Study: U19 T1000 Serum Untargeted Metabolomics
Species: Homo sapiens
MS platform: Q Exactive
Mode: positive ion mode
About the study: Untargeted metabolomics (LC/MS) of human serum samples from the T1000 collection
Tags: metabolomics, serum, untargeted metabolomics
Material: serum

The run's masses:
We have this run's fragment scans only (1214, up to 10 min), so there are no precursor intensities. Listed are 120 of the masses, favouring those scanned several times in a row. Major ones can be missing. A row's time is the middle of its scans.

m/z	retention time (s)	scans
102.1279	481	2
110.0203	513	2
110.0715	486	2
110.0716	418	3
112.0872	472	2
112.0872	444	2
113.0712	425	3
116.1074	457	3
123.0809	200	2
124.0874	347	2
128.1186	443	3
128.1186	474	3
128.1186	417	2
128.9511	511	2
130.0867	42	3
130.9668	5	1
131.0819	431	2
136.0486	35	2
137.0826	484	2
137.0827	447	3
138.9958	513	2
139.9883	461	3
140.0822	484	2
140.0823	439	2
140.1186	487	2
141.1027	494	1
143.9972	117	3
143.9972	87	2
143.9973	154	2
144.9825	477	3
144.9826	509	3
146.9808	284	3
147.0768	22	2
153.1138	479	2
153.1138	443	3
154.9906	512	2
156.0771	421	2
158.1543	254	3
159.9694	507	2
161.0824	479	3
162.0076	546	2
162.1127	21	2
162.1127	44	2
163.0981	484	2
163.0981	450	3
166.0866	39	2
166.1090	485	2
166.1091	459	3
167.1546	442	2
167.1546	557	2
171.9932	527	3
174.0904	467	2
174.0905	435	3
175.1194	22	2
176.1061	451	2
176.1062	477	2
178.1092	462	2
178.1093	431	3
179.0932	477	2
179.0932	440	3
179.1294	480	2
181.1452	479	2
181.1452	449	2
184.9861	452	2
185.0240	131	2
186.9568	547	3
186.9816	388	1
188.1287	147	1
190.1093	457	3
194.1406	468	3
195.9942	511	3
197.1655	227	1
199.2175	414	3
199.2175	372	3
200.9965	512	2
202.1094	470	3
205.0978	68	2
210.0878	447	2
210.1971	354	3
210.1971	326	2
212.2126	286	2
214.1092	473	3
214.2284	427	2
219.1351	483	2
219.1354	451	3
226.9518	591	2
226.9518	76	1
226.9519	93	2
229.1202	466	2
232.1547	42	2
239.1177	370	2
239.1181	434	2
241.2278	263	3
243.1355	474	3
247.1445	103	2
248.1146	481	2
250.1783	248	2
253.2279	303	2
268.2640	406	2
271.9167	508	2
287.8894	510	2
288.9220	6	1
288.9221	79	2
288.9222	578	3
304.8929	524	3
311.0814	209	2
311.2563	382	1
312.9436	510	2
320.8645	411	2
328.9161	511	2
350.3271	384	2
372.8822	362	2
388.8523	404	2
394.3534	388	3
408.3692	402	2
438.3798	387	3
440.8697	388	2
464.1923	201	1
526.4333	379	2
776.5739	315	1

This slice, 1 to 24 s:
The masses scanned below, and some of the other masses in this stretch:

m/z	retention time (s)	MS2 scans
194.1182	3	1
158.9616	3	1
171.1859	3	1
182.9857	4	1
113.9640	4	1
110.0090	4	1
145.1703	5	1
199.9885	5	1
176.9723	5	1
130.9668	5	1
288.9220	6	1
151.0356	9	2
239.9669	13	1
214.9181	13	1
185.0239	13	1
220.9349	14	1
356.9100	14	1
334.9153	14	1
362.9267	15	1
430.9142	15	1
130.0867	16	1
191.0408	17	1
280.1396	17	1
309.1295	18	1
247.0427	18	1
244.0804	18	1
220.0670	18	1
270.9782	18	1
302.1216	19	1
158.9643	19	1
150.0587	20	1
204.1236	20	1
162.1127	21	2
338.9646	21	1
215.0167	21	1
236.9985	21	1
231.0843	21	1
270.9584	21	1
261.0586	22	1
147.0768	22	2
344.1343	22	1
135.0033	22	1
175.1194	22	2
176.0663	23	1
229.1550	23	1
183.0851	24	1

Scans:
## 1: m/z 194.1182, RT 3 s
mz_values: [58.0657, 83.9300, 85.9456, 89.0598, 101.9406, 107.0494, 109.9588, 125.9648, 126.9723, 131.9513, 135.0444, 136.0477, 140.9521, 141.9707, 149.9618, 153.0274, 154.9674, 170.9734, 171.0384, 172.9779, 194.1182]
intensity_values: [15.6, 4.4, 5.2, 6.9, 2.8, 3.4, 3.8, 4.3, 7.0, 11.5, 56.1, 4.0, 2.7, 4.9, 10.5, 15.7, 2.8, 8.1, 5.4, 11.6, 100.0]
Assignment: Precursor loses C3H9N to 135.0444. Best ion formula, uncertain: C11H16NO2+.
Candidates for C11H16NO2 [M]+, with the chance of each: (3-carboxyphenyl)methyl-trimethylazanium, C[N+](C)(C)Cc1cccc(C(=O)O)c1: 40%; (4-carboxyphenyl)methyl-trimethylazanium, C[N+](C)(C)Cc1ccc(C(=O)O)cc1: 5%; something else: 55%

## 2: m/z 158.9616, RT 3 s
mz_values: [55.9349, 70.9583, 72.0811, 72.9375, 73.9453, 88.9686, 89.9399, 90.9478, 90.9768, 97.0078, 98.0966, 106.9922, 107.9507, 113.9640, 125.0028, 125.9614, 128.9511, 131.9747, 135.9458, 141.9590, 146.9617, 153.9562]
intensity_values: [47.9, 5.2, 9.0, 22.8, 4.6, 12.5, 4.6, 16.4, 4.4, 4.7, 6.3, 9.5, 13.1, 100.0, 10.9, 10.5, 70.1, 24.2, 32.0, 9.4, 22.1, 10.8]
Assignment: Likely salt cluster ion.

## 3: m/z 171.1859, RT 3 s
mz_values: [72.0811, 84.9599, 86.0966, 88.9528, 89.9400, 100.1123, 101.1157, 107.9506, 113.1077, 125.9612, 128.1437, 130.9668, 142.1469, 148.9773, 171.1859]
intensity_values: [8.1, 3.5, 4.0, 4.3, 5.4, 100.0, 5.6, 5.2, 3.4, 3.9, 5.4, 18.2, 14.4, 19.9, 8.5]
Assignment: Likely formula C10H22N2 ([M+H]+, ion C10H23N2+).
Candidates for C10H22N2 [M+H]+, with the chance of each: N,N,N',N'-tetraethylethene-1,2-diamine, CCN(C=CN(CC)CC)CC: 17%; something else: 83%

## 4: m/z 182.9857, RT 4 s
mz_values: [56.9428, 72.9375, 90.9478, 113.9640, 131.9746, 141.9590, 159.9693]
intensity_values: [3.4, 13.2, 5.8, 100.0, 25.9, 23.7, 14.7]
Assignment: Likely inorganic or metal-containing ion.

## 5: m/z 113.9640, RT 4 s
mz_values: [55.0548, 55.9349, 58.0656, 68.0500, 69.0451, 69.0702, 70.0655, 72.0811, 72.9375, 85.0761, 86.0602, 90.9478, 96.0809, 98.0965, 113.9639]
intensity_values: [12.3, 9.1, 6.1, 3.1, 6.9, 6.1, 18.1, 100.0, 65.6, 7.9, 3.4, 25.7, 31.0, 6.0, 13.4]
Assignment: Reads as iron adduct ion (FeC2H4NO+). This scan alone may not settle the call.

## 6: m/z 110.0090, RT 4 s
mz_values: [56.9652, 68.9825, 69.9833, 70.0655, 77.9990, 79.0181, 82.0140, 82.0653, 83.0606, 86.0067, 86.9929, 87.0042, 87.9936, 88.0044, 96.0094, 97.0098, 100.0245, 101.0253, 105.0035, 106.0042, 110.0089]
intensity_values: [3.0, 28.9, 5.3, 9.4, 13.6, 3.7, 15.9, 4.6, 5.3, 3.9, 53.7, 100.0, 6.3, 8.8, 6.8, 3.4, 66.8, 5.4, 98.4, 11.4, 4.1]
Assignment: Reads as magnesium adduct ion (MgC3H4NO2+).

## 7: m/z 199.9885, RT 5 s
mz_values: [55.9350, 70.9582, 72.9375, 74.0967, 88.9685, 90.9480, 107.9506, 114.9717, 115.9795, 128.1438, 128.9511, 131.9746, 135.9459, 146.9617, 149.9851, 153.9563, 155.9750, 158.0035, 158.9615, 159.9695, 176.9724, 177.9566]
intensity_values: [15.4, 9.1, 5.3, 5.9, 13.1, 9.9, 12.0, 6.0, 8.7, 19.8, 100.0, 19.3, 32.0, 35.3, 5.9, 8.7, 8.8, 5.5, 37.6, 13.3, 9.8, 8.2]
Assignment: Likely inorganic or metal-containing ion.

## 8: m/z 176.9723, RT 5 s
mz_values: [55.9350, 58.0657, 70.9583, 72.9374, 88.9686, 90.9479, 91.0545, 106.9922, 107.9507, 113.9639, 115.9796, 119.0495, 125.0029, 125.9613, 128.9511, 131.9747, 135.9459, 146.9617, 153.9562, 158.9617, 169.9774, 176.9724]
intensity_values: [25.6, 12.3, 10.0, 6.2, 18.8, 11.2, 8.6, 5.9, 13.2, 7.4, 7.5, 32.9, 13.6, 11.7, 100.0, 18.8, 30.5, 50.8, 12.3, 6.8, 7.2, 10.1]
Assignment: Likely inorganic or metal-containing ion.

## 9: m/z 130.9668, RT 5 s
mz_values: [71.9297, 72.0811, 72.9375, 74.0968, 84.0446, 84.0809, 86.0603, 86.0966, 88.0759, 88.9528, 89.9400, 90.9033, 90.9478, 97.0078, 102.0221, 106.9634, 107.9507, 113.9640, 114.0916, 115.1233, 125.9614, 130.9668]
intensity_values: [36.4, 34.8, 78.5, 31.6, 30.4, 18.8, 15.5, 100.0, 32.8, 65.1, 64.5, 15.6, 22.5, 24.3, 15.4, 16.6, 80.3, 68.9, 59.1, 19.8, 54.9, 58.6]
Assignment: Reads as iron adduct ion (FeC2H5NO2+).

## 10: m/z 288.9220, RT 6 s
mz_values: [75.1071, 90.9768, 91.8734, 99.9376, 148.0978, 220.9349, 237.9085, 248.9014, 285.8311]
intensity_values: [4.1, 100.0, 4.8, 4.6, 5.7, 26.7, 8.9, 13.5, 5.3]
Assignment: Likely inorganic or metal-containing ion.

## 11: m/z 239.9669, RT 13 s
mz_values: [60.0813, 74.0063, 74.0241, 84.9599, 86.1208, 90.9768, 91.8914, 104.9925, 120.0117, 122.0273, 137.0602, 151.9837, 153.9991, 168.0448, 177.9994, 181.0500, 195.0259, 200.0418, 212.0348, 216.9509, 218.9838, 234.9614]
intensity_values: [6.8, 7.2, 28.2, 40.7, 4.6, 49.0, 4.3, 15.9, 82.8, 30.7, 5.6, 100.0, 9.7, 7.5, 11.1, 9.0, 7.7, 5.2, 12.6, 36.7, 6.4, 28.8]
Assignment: Reads as calcium adduct ion (CaC10H4N2OS+).

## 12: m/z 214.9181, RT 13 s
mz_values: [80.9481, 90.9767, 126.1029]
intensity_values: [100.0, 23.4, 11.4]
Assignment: Likely inorganic or metal-containing ion. This scan alone may not settle the call.

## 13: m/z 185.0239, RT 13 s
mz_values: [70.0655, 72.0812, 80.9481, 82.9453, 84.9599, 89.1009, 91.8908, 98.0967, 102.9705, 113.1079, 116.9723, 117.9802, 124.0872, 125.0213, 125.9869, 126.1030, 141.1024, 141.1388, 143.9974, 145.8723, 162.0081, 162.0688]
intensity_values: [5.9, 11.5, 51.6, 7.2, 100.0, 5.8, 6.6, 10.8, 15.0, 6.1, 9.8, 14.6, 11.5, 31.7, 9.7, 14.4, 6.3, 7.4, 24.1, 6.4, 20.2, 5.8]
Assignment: Reads as calcium adduct ion (CaC5H9N2O3+). This scan alone may not settle the call.

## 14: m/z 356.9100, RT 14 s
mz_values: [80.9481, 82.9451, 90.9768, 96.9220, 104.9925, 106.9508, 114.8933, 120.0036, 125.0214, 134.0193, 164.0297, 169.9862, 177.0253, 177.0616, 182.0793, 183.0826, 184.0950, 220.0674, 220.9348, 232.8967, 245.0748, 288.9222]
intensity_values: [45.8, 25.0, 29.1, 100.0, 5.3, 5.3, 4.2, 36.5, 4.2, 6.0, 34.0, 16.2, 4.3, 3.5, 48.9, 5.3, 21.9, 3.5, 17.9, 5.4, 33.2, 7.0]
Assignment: Likely inorganic or metal-containing ion. This scan alone may not settle the call.

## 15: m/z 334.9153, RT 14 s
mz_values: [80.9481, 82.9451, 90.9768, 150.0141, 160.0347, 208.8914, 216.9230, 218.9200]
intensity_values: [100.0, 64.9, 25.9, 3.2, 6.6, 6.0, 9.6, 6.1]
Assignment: Likely inorganic or metal-containing ion.

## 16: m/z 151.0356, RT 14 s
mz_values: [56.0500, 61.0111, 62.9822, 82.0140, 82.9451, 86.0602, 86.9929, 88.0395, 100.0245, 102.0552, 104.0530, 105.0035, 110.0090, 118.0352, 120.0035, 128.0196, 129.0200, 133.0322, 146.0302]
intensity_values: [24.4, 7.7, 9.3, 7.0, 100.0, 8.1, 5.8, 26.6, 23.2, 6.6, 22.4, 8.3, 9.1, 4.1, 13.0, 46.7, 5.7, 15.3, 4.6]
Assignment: Reads as magnesium adduct ion (MgC5H7N2O2+). This scan alone may not settle the call.

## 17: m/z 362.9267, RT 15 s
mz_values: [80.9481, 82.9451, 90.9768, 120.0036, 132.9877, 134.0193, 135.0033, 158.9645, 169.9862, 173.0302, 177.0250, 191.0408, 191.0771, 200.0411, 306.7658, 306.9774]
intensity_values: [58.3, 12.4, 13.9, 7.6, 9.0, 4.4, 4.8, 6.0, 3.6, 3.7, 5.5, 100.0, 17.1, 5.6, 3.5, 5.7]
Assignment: Likely salt cluster ion. This scan alone may not settle the call.

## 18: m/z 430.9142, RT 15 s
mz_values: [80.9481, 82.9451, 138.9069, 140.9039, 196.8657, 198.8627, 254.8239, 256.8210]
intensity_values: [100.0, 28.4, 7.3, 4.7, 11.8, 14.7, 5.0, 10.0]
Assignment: Likely salt cluster ion.

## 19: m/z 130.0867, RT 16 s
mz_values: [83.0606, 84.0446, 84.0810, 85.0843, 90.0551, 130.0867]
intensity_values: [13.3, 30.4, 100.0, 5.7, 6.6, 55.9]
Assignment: Precursor loses CH2O2 to 84.0810, C2H6O to 84.0446. Tentatively Pipecolic acid, O=C(O)C1CCCCN1 (C6H11NO2, [M+H]+).
Candidates for C6H11NO2 [M+H]+, with the chance of each: Pipecolic acid, O=C(O)C1CCCCN1: 69%; something else: 31%

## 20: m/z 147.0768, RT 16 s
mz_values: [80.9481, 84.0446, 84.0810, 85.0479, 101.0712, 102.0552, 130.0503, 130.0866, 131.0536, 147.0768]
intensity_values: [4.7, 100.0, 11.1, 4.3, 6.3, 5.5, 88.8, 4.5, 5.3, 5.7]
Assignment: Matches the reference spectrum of Glutamine. Formula C5H10N2O3, ion [M+H]+, structure N=C(O)CCC(N)C(=O)O.

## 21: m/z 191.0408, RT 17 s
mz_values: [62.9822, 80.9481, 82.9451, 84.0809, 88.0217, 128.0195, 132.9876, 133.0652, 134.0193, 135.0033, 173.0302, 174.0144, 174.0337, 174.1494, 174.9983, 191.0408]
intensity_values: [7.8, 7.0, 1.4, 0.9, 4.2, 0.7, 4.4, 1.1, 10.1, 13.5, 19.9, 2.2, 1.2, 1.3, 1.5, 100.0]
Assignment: Elutes with scan 20, and together they fit one molecule, C5H10N2O3, as [M+H]+ there and [M+2Na-H]+ here. Without that clue: Precursor loses NH3 to 174.0144, H2O to 173.0302. No confident formula. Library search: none.

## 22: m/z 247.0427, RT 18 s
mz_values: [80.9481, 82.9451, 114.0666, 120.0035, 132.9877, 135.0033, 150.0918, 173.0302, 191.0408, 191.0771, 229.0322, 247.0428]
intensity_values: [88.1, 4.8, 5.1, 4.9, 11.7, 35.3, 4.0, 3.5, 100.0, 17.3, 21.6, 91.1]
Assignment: Precursor loses H2O to 229.0322. Best ion formula, uncertain: C7H12NaO8+. The call may need more than this one scan. Some main peaks are unassigned, so the spectrum may be mixed.

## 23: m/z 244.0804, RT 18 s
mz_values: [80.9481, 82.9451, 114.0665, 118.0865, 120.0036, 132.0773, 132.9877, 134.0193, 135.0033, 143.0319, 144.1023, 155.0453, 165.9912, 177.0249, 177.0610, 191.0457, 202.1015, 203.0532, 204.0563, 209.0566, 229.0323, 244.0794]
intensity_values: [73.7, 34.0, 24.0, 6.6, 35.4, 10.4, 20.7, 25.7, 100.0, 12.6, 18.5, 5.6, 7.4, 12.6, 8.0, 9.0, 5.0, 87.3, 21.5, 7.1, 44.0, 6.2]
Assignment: Fragments with one fitting formula: 144.1023 C7H14NO2+, 118.0865 C5H12NO2+, 114.0665 C4H8N3O+. No confident formula. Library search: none.

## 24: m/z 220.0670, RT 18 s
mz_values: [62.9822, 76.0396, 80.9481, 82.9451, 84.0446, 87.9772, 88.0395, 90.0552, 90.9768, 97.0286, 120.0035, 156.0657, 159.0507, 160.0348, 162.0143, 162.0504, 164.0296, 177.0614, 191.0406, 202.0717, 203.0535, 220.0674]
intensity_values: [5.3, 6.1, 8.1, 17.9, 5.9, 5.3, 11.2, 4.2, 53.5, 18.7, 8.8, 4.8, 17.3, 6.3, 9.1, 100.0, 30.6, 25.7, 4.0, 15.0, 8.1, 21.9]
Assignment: Precursor loses HNCO to 177.0614. No confident formula. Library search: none.

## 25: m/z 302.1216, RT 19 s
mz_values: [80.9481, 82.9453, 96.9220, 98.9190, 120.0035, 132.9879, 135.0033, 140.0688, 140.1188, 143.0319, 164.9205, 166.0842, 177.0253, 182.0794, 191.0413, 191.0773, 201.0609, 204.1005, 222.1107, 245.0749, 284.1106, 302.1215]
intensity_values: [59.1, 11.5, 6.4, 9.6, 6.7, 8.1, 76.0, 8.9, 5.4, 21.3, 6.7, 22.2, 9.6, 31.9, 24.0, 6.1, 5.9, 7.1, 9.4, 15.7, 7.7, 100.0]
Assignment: Precursor loses H2O to 284.1106, C6H10O5 to 140.0688. Composition C11H21NNaO7+; not identified further.

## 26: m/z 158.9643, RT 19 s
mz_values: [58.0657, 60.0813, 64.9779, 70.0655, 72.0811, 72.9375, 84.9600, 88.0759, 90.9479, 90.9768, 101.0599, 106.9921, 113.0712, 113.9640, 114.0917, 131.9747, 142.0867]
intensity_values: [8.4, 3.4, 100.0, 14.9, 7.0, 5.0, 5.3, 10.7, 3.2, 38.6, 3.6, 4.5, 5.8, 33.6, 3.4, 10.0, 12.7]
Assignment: Likely salt cluster ion. This scan alone may not settle the call.

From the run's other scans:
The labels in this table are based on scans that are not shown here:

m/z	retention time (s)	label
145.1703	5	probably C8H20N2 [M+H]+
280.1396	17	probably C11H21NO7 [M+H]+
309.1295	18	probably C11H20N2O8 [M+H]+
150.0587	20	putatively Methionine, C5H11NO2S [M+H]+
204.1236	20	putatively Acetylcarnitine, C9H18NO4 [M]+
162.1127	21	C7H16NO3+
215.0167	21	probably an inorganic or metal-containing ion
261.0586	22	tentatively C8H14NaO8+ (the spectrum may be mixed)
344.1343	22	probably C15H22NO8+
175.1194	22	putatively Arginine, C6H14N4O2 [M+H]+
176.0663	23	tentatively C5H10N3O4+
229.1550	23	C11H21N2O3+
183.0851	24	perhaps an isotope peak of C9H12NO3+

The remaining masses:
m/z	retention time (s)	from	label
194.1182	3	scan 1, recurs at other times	tentatively C11H16NO2+ (perhaps background, or a peak's tail)
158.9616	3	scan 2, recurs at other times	probably a salt cluster ion (perhaps background, or a peak's tail)
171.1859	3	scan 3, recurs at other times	probably C10H22N2 [M+H]+ (perhaps background, or a peak's tail)
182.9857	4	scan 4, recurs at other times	probably an inorganic or metal-containing ion (perhaps background, or a peak's tail)
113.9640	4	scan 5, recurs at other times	probably an iron adduct ion (perhaps background, or a peak's tail)
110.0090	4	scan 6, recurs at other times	probably a magnesium adduct ion (perhaps background, or a peak's tail)
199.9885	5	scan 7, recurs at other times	probably an inorganic or metal-containing ion (perhaps background, or a peak's tail)
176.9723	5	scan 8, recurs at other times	probably an inorganic or metal-containing ion (perhaps background, or a peak's tail)
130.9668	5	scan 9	probably an iron adduct ion
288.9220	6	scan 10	probably an inorganic or metal-containing ion
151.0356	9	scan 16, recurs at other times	probably a magnesium adduct ion (perhaps background, or a peak's tail)
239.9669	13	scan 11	probably a calcium adduct ion
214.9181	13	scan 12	probably an inorganic or metal-containing ion
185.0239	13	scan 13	probably a calcium adduct ion
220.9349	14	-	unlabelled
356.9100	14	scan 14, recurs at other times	probably an inorganic or metal-containing ion (perhaps background, or a peak's tail)
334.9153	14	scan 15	probably an inorganic or metal-containing ion
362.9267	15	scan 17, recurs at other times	probably a salt cluster ion (perhaps background, or a peak's tail)
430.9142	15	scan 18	probably a salt cluster ion
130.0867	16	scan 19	tentatively Pipecolic acid, C6H11NO2 [M+H]+
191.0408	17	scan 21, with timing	probably [M+2Na-H]+ of the molecule that gives 147.0768 (putatively Glutamine)
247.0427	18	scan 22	tentatively C7H12NaO8+ (the spectrum may be mixed)
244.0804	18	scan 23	unlabelled
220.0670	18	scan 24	unlabelled
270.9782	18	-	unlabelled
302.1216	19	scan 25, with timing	probably [M+Na]+ of the molecule that gives 280.1396 (C11H21NO7)
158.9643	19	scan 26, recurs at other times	probably a salt cluster ion (perhaps background, or a peak's tail)
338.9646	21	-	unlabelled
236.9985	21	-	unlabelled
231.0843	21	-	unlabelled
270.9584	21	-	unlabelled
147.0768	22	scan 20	putatively Glutamine, C5H10N2O3 [M+H]+
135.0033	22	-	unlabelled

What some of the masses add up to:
- At 17 s, 2 masses probably come from one molecule, C11H21NO7: 280.1396 [M+H]+ and 302.1216 [M+Na]+.
- At 22 s, 2 masses probably come from one molecule, putatively Glutamine (C5H10N2O3): 147.0768 [M+H]+ and 191.0408 [M+2Na-H]+.